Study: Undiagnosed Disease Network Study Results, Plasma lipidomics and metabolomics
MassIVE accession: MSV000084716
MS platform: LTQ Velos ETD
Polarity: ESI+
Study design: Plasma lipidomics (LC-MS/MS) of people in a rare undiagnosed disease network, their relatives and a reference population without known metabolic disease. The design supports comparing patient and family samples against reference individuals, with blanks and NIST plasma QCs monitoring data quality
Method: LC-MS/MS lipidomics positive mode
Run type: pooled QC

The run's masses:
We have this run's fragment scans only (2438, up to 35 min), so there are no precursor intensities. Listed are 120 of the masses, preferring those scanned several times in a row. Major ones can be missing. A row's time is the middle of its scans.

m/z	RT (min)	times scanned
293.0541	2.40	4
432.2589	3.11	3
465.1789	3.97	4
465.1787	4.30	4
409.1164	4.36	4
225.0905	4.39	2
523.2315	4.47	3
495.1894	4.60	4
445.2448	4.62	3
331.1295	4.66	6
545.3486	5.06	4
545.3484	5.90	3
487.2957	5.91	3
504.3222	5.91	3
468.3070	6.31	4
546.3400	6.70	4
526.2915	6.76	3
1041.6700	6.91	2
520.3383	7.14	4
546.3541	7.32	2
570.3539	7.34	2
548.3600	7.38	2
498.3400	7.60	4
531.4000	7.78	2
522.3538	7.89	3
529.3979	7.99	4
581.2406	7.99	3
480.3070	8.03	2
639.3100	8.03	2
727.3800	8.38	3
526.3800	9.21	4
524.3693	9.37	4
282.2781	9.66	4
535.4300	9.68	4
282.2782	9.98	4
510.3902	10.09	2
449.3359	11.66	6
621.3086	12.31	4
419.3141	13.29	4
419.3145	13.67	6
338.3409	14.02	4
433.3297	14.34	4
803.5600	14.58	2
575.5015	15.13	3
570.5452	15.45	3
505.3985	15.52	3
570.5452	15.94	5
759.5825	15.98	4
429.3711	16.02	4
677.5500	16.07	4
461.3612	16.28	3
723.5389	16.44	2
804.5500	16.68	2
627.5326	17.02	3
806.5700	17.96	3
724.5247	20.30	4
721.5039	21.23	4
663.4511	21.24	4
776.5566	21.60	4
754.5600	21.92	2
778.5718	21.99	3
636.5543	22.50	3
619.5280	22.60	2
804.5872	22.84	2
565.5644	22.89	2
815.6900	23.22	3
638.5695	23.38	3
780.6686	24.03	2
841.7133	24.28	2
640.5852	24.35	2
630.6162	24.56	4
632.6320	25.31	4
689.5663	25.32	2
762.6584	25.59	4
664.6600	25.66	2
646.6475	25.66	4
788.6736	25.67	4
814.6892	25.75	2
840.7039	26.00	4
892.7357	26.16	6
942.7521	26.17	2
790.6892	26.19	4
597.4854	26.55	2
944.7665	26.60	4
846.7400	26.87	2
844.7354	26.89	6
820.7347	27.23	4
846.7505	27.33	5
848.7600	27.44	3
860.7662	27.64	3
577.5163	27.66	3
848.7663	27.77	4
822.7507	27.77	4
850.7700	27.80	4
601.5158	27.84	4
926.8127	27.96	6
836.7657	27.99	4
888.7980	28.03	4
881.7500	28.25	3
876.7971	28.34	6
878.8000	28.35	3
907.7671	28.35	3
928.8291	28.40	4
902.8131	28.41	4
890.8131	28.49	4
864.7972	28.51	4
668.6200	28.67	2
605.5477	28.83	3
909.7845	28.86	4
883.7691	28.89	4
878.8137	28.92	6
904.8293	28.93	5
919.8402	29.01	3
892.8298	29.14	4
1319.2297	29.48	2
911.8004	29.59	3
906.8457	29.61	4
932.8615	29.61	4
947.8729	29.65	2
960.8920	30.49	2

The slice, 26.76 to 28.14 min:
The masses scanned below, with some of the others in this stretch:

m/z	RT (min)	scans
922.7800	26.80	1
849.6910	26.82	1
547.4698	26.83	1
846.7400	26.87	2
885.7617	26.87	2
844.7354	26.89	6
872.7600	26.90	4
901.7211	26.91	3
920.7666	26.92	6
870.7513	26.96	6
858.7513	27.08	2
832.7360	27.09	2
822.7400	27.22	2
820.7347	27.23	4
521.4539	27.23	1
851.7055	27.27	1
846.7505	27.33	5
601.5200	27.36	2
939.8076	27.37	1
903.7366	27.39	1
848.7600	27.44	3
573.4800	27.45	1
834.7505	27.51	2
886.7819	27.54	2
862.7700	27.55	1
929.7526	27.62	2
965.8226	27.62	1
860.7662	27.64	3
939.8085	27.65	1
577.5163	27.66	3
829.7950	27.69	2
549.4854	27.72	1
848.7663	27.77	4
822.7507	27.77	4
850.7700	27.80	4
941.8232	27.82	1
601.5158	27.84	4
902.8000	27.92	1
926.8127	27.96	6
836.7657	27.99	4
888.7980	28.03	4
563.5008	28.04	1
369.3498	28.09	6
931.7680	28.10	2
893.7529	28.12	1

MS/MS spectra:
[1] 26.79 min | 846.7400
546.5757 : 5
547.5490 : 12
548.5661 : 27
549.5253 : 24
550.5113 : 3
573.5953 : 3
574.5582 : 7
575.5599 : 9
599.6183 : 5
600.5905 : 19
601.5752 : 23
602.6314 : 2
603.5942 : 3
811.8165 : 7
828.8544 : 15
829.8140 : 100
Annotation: Best ion formula, uncertain: C53H98NO6+. What was isolated is the M+2 isotope of that ion.

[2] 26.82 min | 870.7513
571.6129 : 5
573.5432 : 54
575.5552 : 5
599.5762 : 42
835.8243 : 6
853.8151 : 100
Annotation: Ion formula C55H100NO6+; adduct and structure open. This scan alone may not settle the call. Some main peaks are unassigned, so the spectrum may be mixed.

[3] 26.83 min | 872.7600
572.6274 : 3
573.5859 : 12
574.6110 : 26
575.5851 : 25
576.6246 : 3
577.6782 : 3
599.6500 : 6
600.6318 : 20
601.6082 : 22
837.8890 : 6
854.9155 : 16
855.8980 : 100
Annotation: Best ion formula, uncertain: C55H100NO6+. What was isolated is the M+2 isotope of that ion.

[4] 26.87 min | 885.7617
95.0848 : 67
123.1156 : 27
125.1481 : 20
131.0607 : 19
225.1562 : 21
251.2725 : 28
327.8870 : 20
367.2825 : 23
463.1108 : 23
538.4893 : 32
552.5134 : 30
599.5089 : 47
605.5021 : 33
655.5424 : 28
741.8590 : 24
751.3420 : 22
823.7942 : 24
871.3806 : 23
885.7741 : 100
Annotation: Best ion formula, uncertain: C55H101N2O6+. Another ion of the same compound would help confirm this.

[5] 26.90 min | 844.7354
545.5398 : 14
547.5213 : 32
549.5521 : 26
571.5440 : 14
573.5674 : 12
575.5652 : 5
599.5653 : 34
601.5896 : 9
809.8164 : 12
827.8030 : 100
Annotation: Best ion formula, uncertain: C53H98NO6+.

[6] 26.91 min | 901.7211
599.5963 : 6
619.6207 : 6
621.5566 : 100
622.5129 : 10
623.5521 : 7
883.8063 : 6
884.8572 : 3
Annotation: Best ion formula, uncertain: C57H98NaO6+.
Fragment ions:
  599.5963 C38H79O4+

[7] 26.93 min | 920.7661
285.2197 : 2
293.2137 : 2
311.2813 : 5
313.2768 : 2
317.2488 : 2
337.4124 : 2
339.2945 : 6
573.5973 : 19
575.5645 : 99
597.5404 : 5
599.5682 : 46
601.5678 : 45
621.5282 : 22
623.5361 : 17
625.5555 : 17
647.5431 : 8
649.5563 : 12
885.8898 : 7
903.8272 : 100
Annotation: Best ion formula, uncertain: C59H102NO6+.

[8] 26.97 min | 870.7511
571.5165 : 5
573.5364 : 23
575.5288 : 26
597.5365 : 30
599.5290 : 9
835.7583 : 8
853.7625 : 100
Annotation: Ion formula C55H100NO6+; adduct and structure open. This scan alone may not settle the call. Some main peaks are unassigned, so the spectrum may be mixed.

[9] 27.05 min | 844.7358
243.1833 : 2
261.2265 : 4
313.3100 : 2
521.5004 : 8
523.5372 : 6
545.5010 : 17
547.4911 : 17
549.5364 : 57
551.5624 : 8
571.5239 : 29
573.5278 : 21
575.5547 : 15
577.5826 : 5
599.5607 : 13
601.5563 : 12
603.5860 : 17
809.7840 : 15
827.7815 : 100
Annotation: Ion formula C53H98NO6+; adduct and structure open. This scan alone may not settle the call.

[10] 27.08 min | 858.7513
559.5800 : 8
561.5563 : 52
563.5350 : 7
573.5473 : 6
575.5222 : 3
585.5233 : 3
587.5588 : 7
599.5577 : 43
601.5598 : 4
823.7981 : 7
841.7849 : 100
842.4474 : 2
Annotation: Best ion formula, uncertain: C54H100NO6+. Some main peaks are unassigned, so the spectrum may be mixed.

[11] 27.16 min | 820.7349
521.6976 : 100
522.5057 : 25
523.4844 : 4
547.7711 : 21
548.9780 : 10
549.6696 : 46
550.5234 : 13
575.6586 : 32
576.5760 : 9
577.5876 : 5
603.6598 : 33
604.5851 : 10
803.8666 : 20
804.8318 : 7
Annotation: Ion formula C51H98NO6+; adduct and structure open. This scan alone may not settle the call.

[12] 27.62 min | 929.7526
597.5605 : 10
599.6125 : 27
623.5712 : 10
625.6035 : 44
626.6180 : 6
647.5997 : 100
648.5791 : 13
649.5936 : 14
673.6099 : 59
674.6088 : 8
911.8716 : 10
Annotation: Ion formula C59H102NaO6+; adduct and structure open. This scan alone may not settle the call.

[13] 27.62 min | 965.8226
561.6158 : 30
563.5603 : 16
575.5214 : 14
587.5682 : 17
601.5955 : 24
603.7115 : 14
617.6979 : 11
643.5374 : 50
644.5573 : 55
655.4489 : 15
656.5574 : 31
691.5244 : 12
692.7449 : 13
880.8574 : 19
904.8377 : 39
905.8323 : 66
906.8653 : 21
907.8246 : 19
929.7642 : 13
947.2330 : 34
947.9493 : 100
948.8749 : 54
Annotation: Best ion formula, uncertain: C61H109N2O6+. Another ion of the same compound would help confirm this.

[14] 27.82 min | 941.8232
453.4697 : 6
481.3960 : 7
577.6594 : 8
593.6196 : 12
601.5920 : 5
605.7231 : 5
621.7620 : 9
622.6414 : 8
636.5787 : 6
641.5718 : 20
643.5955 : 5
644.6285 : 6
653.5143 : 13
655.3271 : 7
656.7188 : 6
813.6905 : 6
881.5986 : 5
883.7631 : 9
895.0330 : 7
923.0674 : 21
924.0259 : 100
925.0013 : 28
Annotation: Best ion formula, uncertain: C59H109N2O6+. Another ion of the same compound would help confirm this.

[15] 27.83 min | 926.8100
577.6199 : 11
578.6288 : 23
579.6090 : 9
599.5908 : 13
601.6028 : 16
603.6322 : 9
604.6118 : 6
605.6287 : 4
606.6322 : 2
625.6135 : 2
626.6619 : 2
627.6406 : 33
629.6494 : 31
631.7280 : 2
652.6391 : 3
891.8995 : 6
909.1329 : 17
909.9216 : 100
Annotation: Ion formula C59H108NO6+; adduct and structure open. This scan alone may not settle the call. Some main peaks are unassigned, so the spectrum may be mixed.

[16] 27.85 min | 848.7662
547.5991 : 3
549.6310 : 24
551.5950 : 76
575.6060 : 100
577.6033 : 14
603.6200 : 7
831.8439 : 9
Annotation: Ion formula C53H102NO6+; adduct and structure open. This scan alone may not settle the call.

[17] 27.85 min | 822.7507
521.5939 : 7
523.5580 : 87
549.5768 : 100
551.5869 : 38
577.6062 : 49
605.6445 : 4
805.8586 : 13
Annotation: Best ion formula, uncertain: C51H100NO6+. This scan alone may not settle the call.

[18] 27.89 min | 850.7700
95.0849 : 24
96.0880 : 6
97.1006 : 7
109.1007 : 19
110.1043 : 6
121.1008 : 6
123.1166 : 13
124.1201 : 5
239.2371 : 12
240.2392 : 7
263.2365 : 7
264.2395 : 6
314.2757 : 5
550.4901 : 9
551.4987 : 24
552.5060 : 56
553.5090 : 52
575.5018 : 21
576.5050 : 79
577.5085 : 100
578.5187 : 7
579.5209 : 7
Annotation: Best ion formula, uncertain: C53H102NO6+. What was isolated is the M+2 isotope of that ion.

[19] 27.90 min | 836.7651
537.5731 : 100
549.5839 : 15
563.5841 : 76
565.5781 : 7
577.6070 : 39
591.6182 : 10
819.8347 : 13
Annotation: Best ion formula, uncertain: C52H102NO6+. This scan alone may not settle the call.

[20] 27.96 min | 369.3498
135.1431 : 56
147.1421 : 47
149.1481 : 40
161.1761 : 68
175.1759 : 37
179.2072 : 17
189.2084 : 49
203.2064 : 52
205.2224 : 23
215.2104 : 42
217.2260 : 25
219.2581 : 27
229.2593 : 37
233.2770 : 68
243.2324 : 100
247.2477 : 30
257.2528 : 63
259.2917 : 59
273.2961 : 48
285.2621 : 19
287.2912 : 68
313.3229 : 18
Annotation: Best ion formula, uncertain: C27H45+. This scan alone may not settle the call. Some main peaks are unassigned, so the spectrum may be mixed.

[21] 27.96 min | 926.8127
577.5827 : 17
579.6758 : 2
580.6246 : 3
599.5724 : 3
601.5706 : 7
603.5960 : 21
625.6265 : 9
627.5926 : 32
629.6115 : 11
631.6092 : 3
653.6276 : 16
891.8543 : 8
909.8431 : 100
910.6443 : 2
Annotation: Best ion formula, uncertain: C59H108NO6+. This scan alone may not settle the call. Some main peaks are unassigned, so the spectrum may be mixed.

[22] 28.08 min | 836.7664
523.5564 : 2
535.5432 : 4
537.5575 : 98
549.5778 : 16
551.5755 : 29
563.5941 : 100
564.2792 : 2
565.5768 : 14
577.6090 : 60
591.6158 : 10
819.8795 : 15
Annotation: Ion formula C52H102NO6+; adduct and structure open. This scan alone may not settle the call.

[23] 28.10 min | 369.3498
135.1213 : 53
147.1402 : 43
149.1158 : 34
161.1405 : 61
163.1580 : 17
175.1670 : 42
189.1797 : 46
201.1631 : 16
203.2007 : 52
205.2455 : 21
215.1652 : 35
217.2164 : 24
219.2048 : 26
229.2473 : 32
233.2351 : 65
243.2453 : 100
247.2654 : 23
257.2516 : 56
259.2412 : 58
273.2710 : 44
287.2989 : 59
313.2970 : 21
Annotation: Best ion formula, uncertain: C27H45+. This scan alone may not settle the call. Some main peaks are unassigned, so the spectrum may be mixed.

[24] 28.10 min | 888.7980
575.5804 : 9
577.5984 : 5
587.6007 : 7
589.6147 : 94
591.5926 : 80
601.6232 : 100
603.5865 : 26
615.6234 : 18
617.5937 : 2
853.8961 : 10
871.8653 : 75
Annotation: Ion formula C56H106NO6+; adduct and structure open. This scan alone may not settle the call.

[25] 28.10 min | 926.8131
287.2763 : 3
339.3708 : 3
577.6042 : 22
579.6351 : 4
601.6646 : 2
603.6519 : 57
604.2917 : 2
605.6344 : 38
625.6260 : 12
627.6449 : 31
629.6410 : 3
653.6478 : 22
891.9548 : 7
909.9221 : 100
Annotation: Best ion formula, uncertain: C59H108NO6+.

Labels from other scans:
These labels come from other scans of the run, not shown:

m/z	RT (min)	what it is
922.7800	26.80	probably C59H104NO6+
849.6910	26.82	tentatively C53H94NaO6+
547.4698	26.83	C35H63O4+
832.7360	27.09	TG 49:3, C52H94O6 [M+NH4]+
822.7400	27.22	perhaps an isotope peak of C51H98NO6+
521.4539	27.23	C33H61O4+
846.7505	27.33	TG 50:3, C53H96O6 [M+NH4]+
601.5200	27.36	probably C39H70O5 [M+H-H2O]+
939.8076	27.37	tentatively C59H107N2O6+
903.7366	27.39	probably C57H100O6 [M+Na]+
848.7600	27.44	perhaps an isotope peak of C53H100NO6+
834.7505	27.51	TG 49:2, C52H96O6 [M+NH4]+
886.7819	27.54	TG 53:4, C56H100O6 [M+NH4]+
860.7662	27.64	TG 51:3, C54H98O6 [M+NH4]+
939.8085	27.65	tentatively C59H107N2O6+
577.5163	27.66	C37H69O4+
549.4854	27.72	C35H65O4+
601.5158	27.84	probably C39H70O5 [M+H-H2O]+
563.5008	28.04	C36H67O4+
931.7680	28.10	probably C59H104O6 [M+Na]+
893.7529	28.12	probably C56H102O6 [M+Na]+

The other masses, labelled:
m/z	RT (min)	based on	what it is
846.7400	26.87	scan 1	perhaps an isotope peak of C53H98NO6+
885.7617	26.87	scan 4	tentatively C55H101N2O6+
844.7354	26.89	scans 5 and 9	tentatively C53H98NO6+
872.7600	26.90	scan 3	perhaps an isotope peak of C55H100NO6+
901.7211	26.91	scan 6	tentatively C57H98NaO6+
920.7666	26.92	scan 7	tentatively C59H102NO6+
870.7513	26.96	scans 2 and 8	probably C55H100NO6+ (the spectrum may be mixed)
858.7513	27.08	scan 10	tentatively C54H100NO6+ (the spectrum may be mixed)
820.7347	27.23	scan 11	probably C51H98NO6+
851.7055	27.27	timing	probably [M+Na]+ of the molecule that gives 846.7505 (TG 50:3)
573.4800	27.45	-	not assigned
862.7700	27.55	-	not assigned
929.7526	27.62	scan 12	probably C59H102NaO6+
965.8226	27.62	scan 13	tentatively C61H109N2O6+
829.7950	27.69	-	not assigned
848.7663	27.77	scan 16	probably C53H102NO6+
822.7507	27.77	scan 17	tentatively C51H100NO6+
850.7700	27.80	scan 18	perhaps an isotope peak of C53H102NO6+
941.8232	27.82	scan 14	tentatively C59H109N2O6+
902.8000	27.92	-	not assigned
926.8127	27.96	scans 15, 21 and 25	probably C59H108NO6+ (the spectrum may be mixed)
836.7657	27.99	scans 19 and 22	tentatively C52H102NO6+
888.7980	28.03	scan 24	probably C56H106NO6+
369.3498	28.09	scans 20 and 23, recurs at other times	tentatively C27H45+ (the spectrum may be mixed) (perhaps background, or a peak's tail)

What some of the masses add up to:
- At 27.33 min, 2 masses probably come from one molecule, TG 50:3 (C53H96O6): 846.7505 [M+NH4]+ and 851.7055 [M+Na]+.